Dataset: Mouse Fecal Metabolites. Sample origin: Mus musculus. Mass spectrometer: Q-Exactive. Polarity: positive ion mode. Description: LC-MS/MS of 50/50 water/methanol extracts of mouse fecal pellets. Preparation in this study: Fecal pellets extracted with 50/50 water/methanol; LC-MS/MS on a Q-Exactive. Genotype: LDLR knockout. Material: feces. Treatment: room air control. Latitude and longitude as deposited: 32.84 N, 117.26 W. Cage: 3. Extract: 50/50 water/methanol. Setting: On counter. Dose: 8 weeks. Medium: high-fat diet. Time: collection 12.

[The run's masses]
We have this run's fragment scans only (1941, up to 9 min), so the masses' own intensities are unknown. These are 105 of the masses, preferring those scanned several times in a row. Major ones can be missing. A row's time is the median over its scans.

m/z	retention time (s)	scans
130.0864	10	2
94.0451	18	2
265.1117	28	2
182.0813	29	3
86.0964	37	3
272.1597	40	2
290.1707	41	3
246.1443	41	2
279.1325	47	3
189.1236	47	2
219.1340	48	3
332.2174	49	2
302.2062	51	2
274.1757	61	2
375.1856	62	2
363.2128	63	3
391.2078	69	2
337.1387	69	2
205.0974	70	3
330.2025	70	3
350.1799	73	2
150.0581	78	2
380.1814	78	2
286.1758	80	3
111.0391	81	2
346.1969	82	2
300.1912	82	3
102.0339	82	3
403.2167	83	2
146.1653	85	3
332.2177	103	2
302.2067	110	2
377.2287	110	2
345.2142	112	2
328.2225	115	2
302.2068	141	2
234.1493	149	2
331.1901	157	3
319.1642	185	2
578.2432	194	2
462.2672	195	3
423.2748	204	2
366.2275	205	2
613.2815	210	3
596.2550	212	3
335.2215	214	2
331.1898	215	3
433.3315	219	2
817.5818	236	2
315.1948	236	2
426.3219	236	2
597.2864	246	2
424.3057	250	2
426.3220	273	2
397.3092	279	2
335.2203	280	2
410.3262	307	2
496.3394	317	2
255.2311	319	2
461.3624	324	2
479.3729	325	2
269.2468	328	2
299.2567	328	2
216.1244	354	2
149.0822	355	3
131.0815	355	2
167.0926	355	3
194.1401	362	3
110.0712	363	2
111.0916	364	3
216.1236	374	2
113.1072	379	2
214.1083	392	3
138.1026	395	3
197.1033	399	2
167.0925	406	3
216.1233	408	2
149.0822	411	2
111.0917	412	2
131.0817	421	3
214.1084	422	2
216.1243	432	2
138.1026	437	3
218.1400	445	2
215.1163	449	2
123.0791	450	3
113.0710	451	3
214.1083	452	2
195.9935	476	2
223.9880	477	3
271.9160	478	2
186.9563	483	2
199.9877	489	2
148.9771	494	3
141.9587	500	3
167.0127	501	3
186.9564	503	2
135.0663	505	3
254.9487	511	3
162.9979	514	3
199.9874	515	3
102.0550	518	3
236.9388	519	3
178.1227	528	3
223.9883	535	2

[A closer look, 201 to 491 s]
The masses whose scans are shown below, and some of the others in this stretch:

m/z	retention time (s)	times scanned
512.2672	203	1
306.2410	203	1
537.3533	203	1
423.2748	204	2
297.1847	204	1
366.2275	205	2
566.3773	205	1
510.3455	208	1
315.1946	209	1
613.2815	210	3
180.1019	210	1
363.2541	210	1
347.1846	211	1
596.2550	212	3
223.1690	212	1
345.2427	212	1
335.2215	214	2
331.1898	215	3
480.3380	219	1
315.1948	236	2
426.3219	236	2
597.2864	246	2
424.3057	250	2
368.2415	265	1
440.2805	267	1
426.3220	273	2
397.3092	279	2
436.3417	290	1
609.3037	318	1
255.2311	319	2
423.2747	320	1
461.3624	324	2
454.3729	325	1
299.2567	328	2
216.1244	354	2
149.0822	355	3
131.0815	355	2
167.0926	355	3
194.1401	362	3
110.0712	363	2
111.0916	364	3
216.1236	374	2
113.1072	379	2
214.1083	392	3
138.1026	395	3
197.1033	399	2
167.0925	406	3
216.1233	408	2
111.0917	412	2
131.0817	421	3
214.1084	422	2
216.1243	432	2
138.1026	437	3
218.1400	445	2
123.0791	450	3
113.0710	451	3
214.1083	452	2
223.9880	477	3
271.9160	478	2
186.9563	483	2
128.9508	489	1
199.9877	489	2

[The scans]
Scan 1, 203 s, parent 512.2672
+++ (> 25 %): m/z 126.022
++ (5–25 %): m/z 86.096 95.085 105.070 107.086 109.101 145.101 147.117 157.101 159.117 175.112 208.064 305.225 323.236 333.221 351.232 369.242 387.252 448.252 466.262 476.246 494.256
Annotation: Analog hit: taurohyocholic acid | CC(CCC(=O)NCCS(=O)(=O)O)C1CCC2C3C(O)C(O)C4CC(O)CCC4(C)C3CCC12C | [M+H-2H2O]+ | delta +31.9898 | +O2. Ion formula C26H42NO7S+. The formula is firmer than the structure.
Peaks:
  95.085 C7H11+
  105.070 C8H9+
  107.086 C8H11+
  109.101 C8H13+
  126.022 C2H8NO3S+
  145.101 C11H13+
  147.117 C11H15+
  157.101 C12H13+
  159.117 C12H15+
  175.112 C12H15O+
  208.064 C7H14NO4S+
  351.232 C24H31O2+
  369.242 C24H33O3+
  387.252 C24H35O4+ (C2H7NO3S lost)
  494.256 C26H40NO6S+ (H2O lost)

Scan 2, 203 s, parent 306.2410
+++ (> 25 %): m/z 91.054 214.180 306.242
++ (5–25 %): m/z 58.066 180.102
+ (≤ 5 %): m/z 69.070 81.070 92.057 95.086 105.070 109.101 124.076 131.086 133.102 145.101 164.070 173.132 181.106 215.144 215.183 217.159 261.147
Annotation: Likely formula C19H32NO2 ([M]+, ion C19H32NO2+). Class: Benzene and substituted derivatives.
Candidates for C19H32NO2 [M]+, with the chance of each:
  C[N+](C)(CCCCCCCCCC(=O)O)Cc1ccccc1 (in silico) 0.21
  something else 0.79
Peaks:
  58.066 C3H8N+
  81.070 C6H9+
  91.054 C7H7+
  124.076 C7H10NO+ (C12H22O lost)
  164.070 C9H10NO2+ (C10H22 lost)
  180.102 C10H14NO2+ (C9H18 lost)
  214.180 C12H24NO2+ (C7H8 lost)
  217.159 C15H21O+ (C4H11NO lost)
  306.242 C19H32NO2+ (precursor)

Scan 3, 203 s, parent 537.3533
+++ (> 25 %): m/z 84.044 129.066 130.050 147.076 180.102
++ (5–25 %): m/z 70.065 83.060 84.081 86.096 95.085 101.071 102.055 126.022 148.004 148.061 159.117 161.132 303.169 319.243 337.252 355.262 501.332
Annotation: Tentative: Gln-CA (C29H48N2O7, [M+H]+), C12CC(O)CCC1(C)C1CC(O)C3(C)C(C(C)CCC(=O)NC(CCC(N)=O)C(=O)O)CCC3C1C(O)C2, or a close isomer. The spectrum does not separate it from Gln-aMCA (CC(CCC(=O)NC(CCC(N)=O)C(=O)O)C1CCC2C3C(O)C(O)C4CC(O)CCC4(C)C3CCC12C).
Peaks:
  83.060 C4H7N2+
  84.044 C4H6NO+
  84.081 C5H10N+
  95.085 C7H11+
  101.071 C4H9N2O+
  102.055 C4H8NO2+
  129.066 C5H9N2O2+
  130.050 C5H8NO3+
  147.076 C5H11N2O3+
  159.117 C12H15+
  161.132 C12H17+
  501.332 C29H45N2O5+ (2 H2O lost)

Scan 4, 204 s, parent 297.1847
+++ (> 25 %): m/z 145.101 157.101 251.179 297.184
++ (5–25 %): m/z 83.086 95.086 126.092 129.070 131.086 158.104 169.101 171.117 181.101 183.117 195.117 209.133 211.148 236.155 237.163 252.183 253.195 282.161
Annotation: Composition C20H25O2+; not identified further.
Candidates, with the chance of each:
  CC(C)(O)c1ccc2c(c1)C(O)CC1C(C)(C(=O)O)CCCC21C as [M+H-2H2O]+ 0.19
  C=C(C)c1ccc2c(c1)C=CC1C(C)(C(=O)O)CCCC21C as [M+H]+ 0.05
  something else 0.76
Peaks:
  83.086 C6H11+
  95.086 C7H11+
  129.070 C10H9+ (C10H16O2 lost)
  131.086 C10H11+ (C10H14O2 lost)
  145.101 C11H13+ (C9H12O2 lost)
  157.101 C12H13+ (C8H12O2 lost)
  169.101 C13H13+ (C7H12O2 lost)
  171.117 C13H15+ (C7H10O2 lost)
  181.101 C14H13+ (C6H12O2 lost)
  183.117 C14H15+ (C6H10O2 lost)
  195.117 C15H15+ (C5H10O2 lost)
  209.133 C16H17+ (C4H8O2 lost)
  211.148 C16H19+ (C4H6O2 lost)
  237.163 C18H21+ (C2H4O2 lost)
  251.179 C19H23+ (CH2O2 lost)
  253.195 C19H25+ (CO2 lost)
  282.161 C19H22O2+•
  297.184 C20H25O2+ (precursor)

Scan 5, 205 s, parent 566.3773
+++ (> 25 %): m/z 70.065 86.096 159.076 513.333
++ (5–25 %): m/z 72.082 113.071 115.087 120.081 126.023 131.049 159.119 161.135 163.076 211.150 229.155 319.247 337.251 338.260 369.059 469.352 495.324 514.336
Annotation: Likely formula C30H51N3O7 ([M+H]+, ion C30H52N3O7+). Class: Steroids and steroid derivatives.
Candidates for C30H51N3O7 [M+H]+, with the chance of each:
  Citrulline-gMCA, CC(CCC(=O)NC(CCCNC(N)=O)C(=O)O)C1CCC2C3C(O)C(O)C4CC(O)CCC4(C)C3CCC12C (in silico) 0.15
  something else 0.85
Peaks:
  70.065 C4H8N+
  72.082 C4H10N+
  86.096 C5H12N+
  113.071 C5H9N2O+
  115.087 C5H11N2O+
  120.081 C8H10N+
  131.049 C9H7O+
  159.076 C6H11N2O3+
  163.076 C10H11O2+
  229.155 C11H21N2O3+
  319.247 C17H35O5+
  469.352 C27H49O6+ (C3H3N3O lost)
  495.324 C30H43N2O4+
  513.333 C30H45N2O5+ (2 H2O + NH3 lost)

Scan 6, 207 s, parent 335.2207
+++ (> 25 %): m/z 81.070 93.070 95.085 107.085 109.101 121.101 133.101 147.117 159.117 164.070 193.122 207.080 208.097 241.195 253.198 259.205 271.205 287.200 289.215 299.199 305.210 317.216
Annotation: Likely formula C20H30O4 ([M+H]+, ion C20H31O4+).
Candidates for C20H30O4 [M+H]+, with the chance of each:
  Agathic acid, C=C1CCC2C(C)(C(=O)O)CCCC2(C)C1CCC(C)=CC(=O)O 0.08
  CC1(C(=O)O)CCCC2(C)C3CCC4CC3(CCC12)CC4C(=O)O 0.04
  something else 0.88
Peaks:
  81.070 C6H9+
  93.070 C7H9+
  95.085 C7H11+
  107.085 C8H11+
  109.101 C8H13+
  121.101 C9H13+
  133.101 C10H13+
  147.117 C11H15+ (C9H16O4 lost)
  159.117 C12H15+ (C8H16O4 lost)
  193.122 C12H17O2+ (C8H14O2 lost)
  241.195 C18H25+ (C2H6O4 lost)
  259.205 C18H27O+ (C2H4O3 lost)
  271.205 C19H27O+ (CH2O2 + H2O lost)
  287.200 C19H27O2+ (CH4O2 lost)
  289.215 C19H29O2+ (CH2O2 lost)
  299.199 C20H27O2+ (2 H2O lost)
  305.210 C19H29O3+ (CH2O lost)

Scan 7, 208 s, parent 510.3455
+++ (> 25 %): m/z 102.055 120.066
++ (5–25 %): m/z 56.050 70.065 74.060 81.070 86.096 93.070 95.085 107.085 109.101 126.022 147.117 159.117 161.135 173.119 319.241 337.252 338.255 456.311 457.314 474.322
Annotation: Likely formula C28H47NO7 ([M+H]+, ion C28H48NO7+). Class: Steroids and steroid derivatives.
Candidates for C28H47NO7 [M+H]+, with the chance of each:
  Thr-bMCA, CC(O)C(NC(=O)CCC(C)C1CCC2C3C(O)C(O)C4CC(O)CCC4(C)C3CCC12C)C(=O)O (in silico) 0.08
  Thr-CA, CC(O)C(NC(=O)CCC(C)C1CCC2C3C(O)CC4CC(O)CCC4(C)C3CC(O)C12C)C(=O)O 0.05
  something else 0.87
Peaks:
  56.050 C3H6N+
  70.065 C4H8N+
  74.060 C3H8NO+
  81.070 C6H9+
  86.096 C5H12N+
  93.070 C7H9+
  95.085 C7H11+
  102.055 C4H8NO2+
  107.085 C8H11+
  109.101 C8H13+
  120.066 C4H10NO3+
  147.117 C11H15+
  159.117 C12H15+
  456.311 C28H42NO4+ (3 H2O lost)
  474.322 C28H44NO5+ (2 H2O lost)

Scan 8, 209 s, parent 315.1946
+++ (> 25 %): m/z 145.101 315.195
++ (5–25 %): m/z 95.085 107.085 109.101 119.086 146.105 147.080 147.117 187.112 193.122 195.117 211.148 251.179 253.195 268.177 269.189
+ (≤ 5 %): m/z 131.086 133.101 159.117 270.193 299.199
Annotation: Composition C20H27O3+; not identified further.
Peaks:
  95.085 C7H11+
  107.085 C8H11+
  109.101 C8H13+
  119.086 C9H11+ (C11H16O3 lost)
  131.086 C10H11+ (C10H16O3 lost)
  133.101 C10H13+ (C10H14O3 lost)
  145.101 C11H13+ (C9H14O3 lost)
  147.080 C10H11O+ (C10H16O2 lost)
  147.117 C11H15+ (C9H12O3 lost)
  159.117 C12H15+ (C8H12O3 lost)
  187.112 C13H15O+ (C7H12O2 lost)
  193.122 C12H17O2+ (C8H10O lost)
  195.117 C15H15+ (C5H12O3 lost)
  211.148 C16H19+ (C4H8O3 lost)
  251.179 C19H23+ (CH2O2 + H2O lost)
  253.195 C19H25+ (CH2O3 lost)
  269.189 C19H25O+ (CH2O2 lost)
  315.195 C20H27O3+ (precursor)

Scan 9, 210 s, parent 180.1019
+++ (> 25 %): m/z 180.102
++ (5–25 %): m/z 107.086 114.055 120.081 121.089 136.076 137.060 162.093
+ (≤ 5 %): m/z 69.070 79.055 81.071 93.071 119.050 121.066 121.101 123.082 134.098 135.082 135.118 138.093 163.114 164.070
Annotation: Composition C10H14NO2+; not identified further.
Peaks:
  69.070 C5H9+ (C5H5NO2 lost)
  79.055 C6H7+ (C4H7NO2 lost)
  81.071 C6H9+ (C4H5NO2 lost)
  93.071 C7H9+ (C3H5NO2 lost)
  107.086 C8H11+ (C2H3NO2 lost)
  114.055 C5H8NO2+ (C5H6 lost)
  119.050 C8H7O+ (C2H7NO lost)
  120.081 C8H10N+ (C2H4O2 lost)
  121.066 C8H9O+ (C2H5NO lost)
  121.089 C8H11N+•
  121.101 C9H13+ (CHNO2 lost)
  136.076 C8H10NO+ (C2H4O lost)
  137.060 C8H9O2+ (C2H5N lost)
  164.070 C9H10NO2+ (CH4 lost)
  180.102 C10H14NO2+ (precursor)

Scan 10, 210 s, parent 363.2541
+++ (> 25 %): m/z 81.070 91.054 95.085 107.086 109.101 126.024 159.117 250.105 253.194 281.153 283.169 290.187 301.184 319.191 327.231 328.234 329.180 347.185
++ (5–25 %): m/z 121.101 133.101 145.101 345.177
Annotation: Composition C22H35O4+; not identified further. Class: Steroids and steroid derivatives.
Peaks:
  81.070 C6H9+
  91.054 C7H7+
  95.085 C7H11+
  107.086 C8H11+
  109.101 C8H13+
  121.101 C9H13+
  133.101 C10H13+
  145.101 C11H13+
  159.117 C12H15+
  253.194 C19H25+
  283.169 C19H23O2+
  290.187 C18H26O3+•
  319.191 C19H27O4+ (C3H8 lost)
  327.231 C22H31O2+ (2 H2O lost)

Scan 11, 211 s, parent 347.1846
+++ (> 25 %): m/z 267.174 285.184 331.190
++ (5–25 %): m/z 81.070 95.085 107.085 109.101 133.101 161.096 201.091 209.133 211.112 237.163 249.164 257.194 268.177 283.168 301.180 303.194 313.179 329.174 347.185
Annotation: Composition C20H27O5+; not identified further.
Peaks:
  81.070 C6H9+
  95.085 C7H11+
  107.085 C8H11+
  109.101 C8H13+
  133.101 C10H13+
  161.096 C11H13O+ (C9H14O4 lost)
  201.091 C13H13O2+ (C7H14O3 lost)
  209.133 C16H17+ (C4H10O5 lost)
  211.112 C15H15O+ (C5H12O4 lost)
  237.163 C18H21+ (C2H6O5 lost)
  249.164 C19H21+
  267.174 C19H23O+ (CH4O4 lost)
  283.168 C19H23O2+ (CH2O2 + H2O lost)
  285.184 C19H25O2+ (CH2O3 lost)
  301.180 C19H25O3+ (CH2O2 lost)
  303.194 C19H27O3+ (CO2 lost)
  329.174 C20H25O4+ (H2O lost)
  347.185 C20H27O5+ (precursor)

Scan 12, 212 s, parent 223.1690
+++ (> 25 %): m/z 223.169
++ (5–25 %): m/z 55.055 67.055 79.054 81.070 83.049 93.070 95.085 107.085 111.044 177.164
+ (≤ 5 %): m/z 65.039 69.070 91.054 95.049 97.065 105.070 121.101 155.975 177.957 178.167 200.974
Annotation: Likely formula C14H22O2 ([M+H]+, ion C14H23O2+).
Peaks:
  55.055 C4H7+ (C10H16O2 lost)
  65.039 C5H5+ (C9H18O2 lost)
  67.055 C5H7+ (C9H16O2 lost)
  69.070 C5H9+ (C9H14O2 lost)
  79.054 C6H7+ (C8H16O2 lost)
  81.070 C6H9+ (C8H14O2 lost)
  83.049 C5H7O+ (C9H16O lost)
  91.054 C7H7+ (C7H16O2 lost)
  93.070 C7H9+ (C7H14O2 lost)
  95.049 C6H7O+ (C8H16O lost)
  95.085 C7H11+ (C7H12O2 lost)
  97.065 C6H9O+ (C8H14O lost)
  105.070 C8H9+ (C6H14O2 lost)
  107.085 C8H11+ (C6H12O2 lost)
  111.044 C6H7O2+ (C8H16 lost)
  121.101 C9H13+ (C5H10O2 lost)
  177.164 C13H21+ (CH2O2 lost)
  223.169 C14H23O2+ (precursor)

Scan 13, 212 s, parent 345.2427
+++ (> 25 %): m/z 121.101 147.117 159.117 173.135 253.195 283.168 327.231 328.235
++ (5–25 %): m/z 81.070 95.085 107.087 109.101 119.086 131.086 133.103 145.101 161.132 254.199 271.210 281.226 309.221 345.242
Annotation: Composition C22H33O3+; not identified further.
Peaks:
  81.070 C6H9+
  95.085 C7H11+
  107.087 C8H11+
  109.101 C8H13+
  119.086 C9H11+
  121.101 C9H13+
  131.086 C10H11+
  145.101 C11H13+
  147.117 C11H15+ (C11H18O3 lost)
  159.117 C12H15+ (C10H18O3 lost)
  161.132 C12H17+ (C10H16O3 lost)
  253.195 C19H25+ (C3H8O3 lost)
  281.226 C21H29+ (CH2O2 + H2O lost)
  283.168 C19H23O2+
  309.221 C22H29O+ (2 H2O lost)
  327.231 C22H31O2+ (H2O lost)
  345.242 C22H33O3+ (precursor)

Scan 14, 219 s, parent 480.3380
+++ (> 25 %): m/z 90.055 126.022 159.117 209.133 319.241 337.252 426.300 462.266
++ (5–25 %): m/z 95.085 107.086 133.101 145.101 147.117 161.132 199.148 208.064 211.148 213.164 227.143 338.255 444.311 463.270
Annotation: Small ions: 161.132 C12H17+, 159.117 C12H15+, 147.117 C11H15+, 145.101 C11H13+, 133.101 C10H13+, 107.086 C8H11+, 95.085 C7H11+, 90.055 C3H8NO2+.

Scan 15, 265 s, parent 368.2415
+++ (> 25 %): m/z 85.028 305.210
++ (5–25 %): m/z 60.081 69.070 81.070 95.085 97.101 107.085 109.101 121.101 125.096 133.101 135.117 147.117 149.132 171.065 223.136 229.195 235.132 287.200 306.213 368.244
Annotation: Fragments are those of a acylcarnitine. Mass fits CAR 13:3;O, C20H33NO5, as [M+H]+.
Peaks:
  60.081 C3H10N+
  69.070 C5H9+
  81.070 C6H9+
  85.028 C4H5O2+
  95.085 C7H11+
  97.101 C7H13+
  107.085 C8H11+
  109.101 C8H13+
  121.101 C9H13+
  125.096 C8H13O+
  133.101 C10H13+
  135.117 C10H15+
  147.117 C11H15+
  149.132 C11H17+
  171.065 C8H11O4+ (C12H23NO lost)
  229.195 C17H25+ (C3H9NO5 lost)
  235.132 C14H19O3+ (C6H15NO2 lost)
  287.200 C19H27O2+
  305.210 C19H29O3+ (CH5NO2 lost)
  368.244 C20H34NO5+ (precursor)

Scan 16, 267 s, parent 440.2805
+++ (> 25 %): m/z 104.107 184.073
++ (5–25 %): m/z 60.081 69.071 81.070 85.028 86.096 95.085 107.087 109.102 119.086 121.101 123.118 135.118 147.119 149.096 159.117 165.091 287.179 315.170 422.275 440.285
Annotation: Likely formula C20H42NO7P ([M+H]+, ion C20H43NO7P+).
Peaks:
  60.081 C3H10N+
  69.071 C5H9+
  81.070 C6H9+
  85.028 C4H5O2+
  86.096 C5H12N+
  95.085 C7H11+
  104.107 C5H14NO+
  119.086 C9H11+
  121.101 C9H13+
  149.096 C10H13O+
  159.117 C12H15+
  165.091 C10H13O2+
  184.073 C5H15NO4P+

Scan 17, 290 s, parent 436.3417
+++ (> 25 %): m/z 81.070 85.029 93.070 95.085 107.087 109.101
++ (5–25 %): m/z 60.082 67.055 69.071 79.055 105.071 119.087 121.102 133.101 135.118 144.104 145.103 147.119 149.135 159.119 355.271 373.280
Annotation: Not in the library, but it fragments like CAR 20:4 offset by -12.0000 = -C. So [M+H]+ of C26H45NO4. The scaffold is a hypothesis.
Peaks:
  60.082 C3H10N+
  67.055 C5H7+
  69.071 C5H9+
  79.055 C6H7+
  81.070 C6H9+
  85.029 C4H5O2+
  93.070 C7H9+
  95.085 C7H11+
  105.071 C8H9+
  107.087 C8H11+
  109.101 C8H13+
  133.101 C10H13+

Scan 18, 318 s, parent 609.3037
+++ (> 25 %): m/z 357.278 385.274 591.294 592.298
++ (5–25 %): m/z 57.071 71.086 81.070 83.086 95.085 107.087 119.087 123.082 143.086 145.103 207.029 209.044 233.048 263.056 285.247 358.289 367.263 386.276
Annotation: Neutral losses: H2O to 591.294. Small ions: 143.086 C11H11+, 107.087 C8H11+, 95.085 C7H11+, 83.086 C6H11+, 81.070 C6H9+, 71.086 C5H11+, 57.071 C4H9+. Ranked ion formulas (unconfirmed): C30H45N2O11+, score 0.30.

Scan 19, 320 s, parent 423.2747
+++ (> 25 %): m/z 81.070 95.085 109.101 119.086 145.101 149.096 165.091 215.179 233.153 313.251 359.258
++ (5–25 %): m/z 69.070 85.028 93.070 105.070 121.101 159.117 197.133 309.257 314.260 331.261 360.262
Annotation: Likely formula C24H38O6 ([M+H]+, ion C24H39O6+).
Candidates for C24H38O6 [M+H]+, with the chance of each:
  CC(CCC(=O)O)C1CCC2C(C(=O)O)C(C3(C)CCCCC3C(=O)O)CCC12C 0.21
  CC(C)(CCCCCc1cc(O)c(CCCCCC(C)(C)C(=O)O)cc1O)C(=O)O 0.05
  CC(C)(CCCCCc1ccc(CCCCCC(C)(C)C(=O)O)c(O)c1O)C(=O)O 0.05
  CC(C)(CCCCCc1cc(O)cc(CCCCCC(C)(C)C(=O)O)c1O)C(=O)O 0.05
  something else 0.64
Peaks:
  69.070 C5H9+
  81.070 C6H9+
  85.028 C4H5O2+
  93.070 C7H9+
  95.085 C7H11+
  105.070 C8H9+
  109.101 C8H13+
  119.086 C9H11+
  121.101 C9H13+
  145.101 C11H13+
  149.096 C10H13O+
  159.117 C12H15+
  165.091 C10H13O2+
  197.133 C15H17+
  215.179 C16H23+
  233.153 C15H21O2+ (C9H18O4 lost)
  309.257 C23H33+
  313.251 C22H33O+ (C2H6O5 lost)
  314.260 C22H34O+•
  331.261 C22H35O2+ (C2H4O4 lost)
  359.258 C23H35O3+ (CH2O2 + H2O lost)

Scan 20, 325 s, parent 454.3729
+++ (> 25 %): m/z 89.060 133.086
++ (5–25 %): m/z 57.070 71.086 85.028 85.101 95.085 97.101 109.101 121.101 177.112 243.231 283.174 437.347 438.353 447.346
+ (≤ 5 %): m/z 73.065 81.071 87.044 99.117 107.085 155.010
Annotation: [M+NH4]+ of C23H48O7; a weak lead is CCCCCCCCCCCOCCOCCOCCOCCOCCOCCO or something close to it. Class: Organooxygen compounds.
Peaks:
  57.070 C4H9+
  71.086 C5H11+
  73.065 C4H9O+
  81.071 C6H9+
  85.028 C4H5O2+
  85.101 C6H13+
  87.044 C4H7O2+
  89.060 C4H9O2+
  95.085 C7H11+
  97.101 C7H13+
  107.085 C8H11+
  109.101 C8H13+
  121.101 C9H13+
  133.086 C6H13O3+
  177.112 C8H17O4+
  243.231 C15H31O2+
  283.174 C12H27O7+ (C11H25N lost)
  437.347 C23H49O7+ (NH3 lost)

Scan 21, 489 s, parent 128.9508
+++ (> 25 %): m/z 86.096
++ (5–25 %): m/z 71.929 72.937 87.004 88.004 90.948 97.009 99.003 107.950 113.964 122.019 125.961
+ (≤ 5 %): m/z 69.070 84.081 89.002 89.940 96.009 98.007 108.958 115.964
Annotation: Reads as iron adduct ion (FeC2H3NO2+).

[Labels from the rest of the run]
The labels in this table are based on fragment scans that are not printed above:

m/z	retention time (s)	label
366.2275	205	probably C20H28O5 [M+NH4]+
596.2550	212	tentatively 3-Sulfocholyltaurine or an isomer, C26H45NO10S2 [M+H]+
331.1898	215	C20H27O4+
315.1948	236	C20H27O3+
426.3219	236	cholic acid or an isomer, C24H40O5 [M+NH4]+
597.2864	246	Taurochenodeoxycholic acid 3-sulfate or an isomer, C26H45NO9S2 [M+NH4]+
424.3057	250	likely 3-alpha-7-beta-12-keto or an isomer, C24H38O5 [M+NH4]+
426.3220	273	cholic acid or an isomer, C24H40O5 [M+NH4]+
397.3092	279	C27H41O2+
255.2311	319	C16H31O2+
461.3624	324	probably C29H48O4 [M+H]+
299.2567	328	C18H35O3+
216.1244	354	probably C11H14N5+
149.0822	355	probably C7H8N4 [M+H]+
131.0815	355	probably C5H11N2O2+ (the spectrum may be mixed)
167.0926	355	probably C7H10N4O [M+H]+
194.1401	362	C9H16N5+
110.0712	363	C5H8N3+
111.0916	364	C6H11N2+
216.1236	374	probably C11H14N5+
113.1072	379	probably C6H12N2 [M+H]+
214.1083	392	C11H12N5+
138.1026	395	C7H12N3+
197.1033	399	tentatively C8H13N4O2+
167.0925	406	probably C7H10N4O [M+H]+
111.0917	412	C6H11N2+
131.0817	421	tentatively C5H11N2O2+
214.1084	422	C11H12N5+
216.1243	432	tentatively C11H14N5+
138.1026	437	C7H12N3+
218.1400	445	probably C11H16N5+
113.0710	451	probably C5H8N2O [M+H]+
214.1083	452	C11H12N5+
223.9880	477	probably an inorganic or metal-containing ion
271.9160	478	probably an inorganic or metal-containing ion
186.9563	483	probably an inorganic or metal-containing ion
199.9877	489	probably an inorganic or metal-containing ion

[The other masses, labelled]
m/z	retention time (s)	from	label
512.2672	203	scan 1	C26H42NO7S+
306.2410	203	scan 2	probably C19H32NO2 [M]+
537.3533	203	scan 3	tentatively Gln-CA or an isomer, C29H48N2O7 [M+H]+
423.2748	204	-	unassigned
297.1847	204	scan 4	C20H25O2+
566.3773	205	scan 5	probably C30H51N3O7 [M+H]+
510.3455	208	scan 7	probably C28H47NO7 [M+H]+
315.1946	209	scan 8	C20H27O3+
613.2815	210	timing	probably [M+NH4]+ of the molecule that gives 596.2550 (tentatively 3-Sulfocholyltaurine or an isomer)
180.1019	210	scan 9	C10H14NO2+
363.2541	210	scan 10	C22H35O4+
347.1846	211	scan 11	C20H27O5+
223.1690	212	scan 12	probably C14H22O2 [M+H]+
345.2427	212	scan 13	C22H33O3+
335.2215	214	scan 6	probably C20H30O4 [M+H]+
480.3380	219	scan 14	unassigned
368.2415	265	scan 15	CAR 13:3;O, C20H33NO5 [M+H]+
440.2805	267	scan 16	probably C20H42NO7P [M+H]+
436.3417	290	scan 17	probably C26H45NO4 [M+H]+
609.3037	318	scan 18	unassigned
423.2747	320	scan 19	probably C24H38O6 [M+H]+
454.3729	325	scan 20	tentatively CCCCCCCCCCCOCCOCCOCCOCCOCCOCCO or an isomer, C23H48O7 [M+NH4]+, usually a lab contaminant
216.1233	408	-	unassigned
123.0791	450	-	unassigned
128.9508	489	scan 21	probably an iron adduct ion

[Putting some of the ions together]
- At 212 s, 2 masses probably come from one molecule, tentatively 3-Sulfocholyltaurine or an isomer (C26H45NO10S2): 596.2550 [M+H]+ and 613.2815 [M+NH4]+.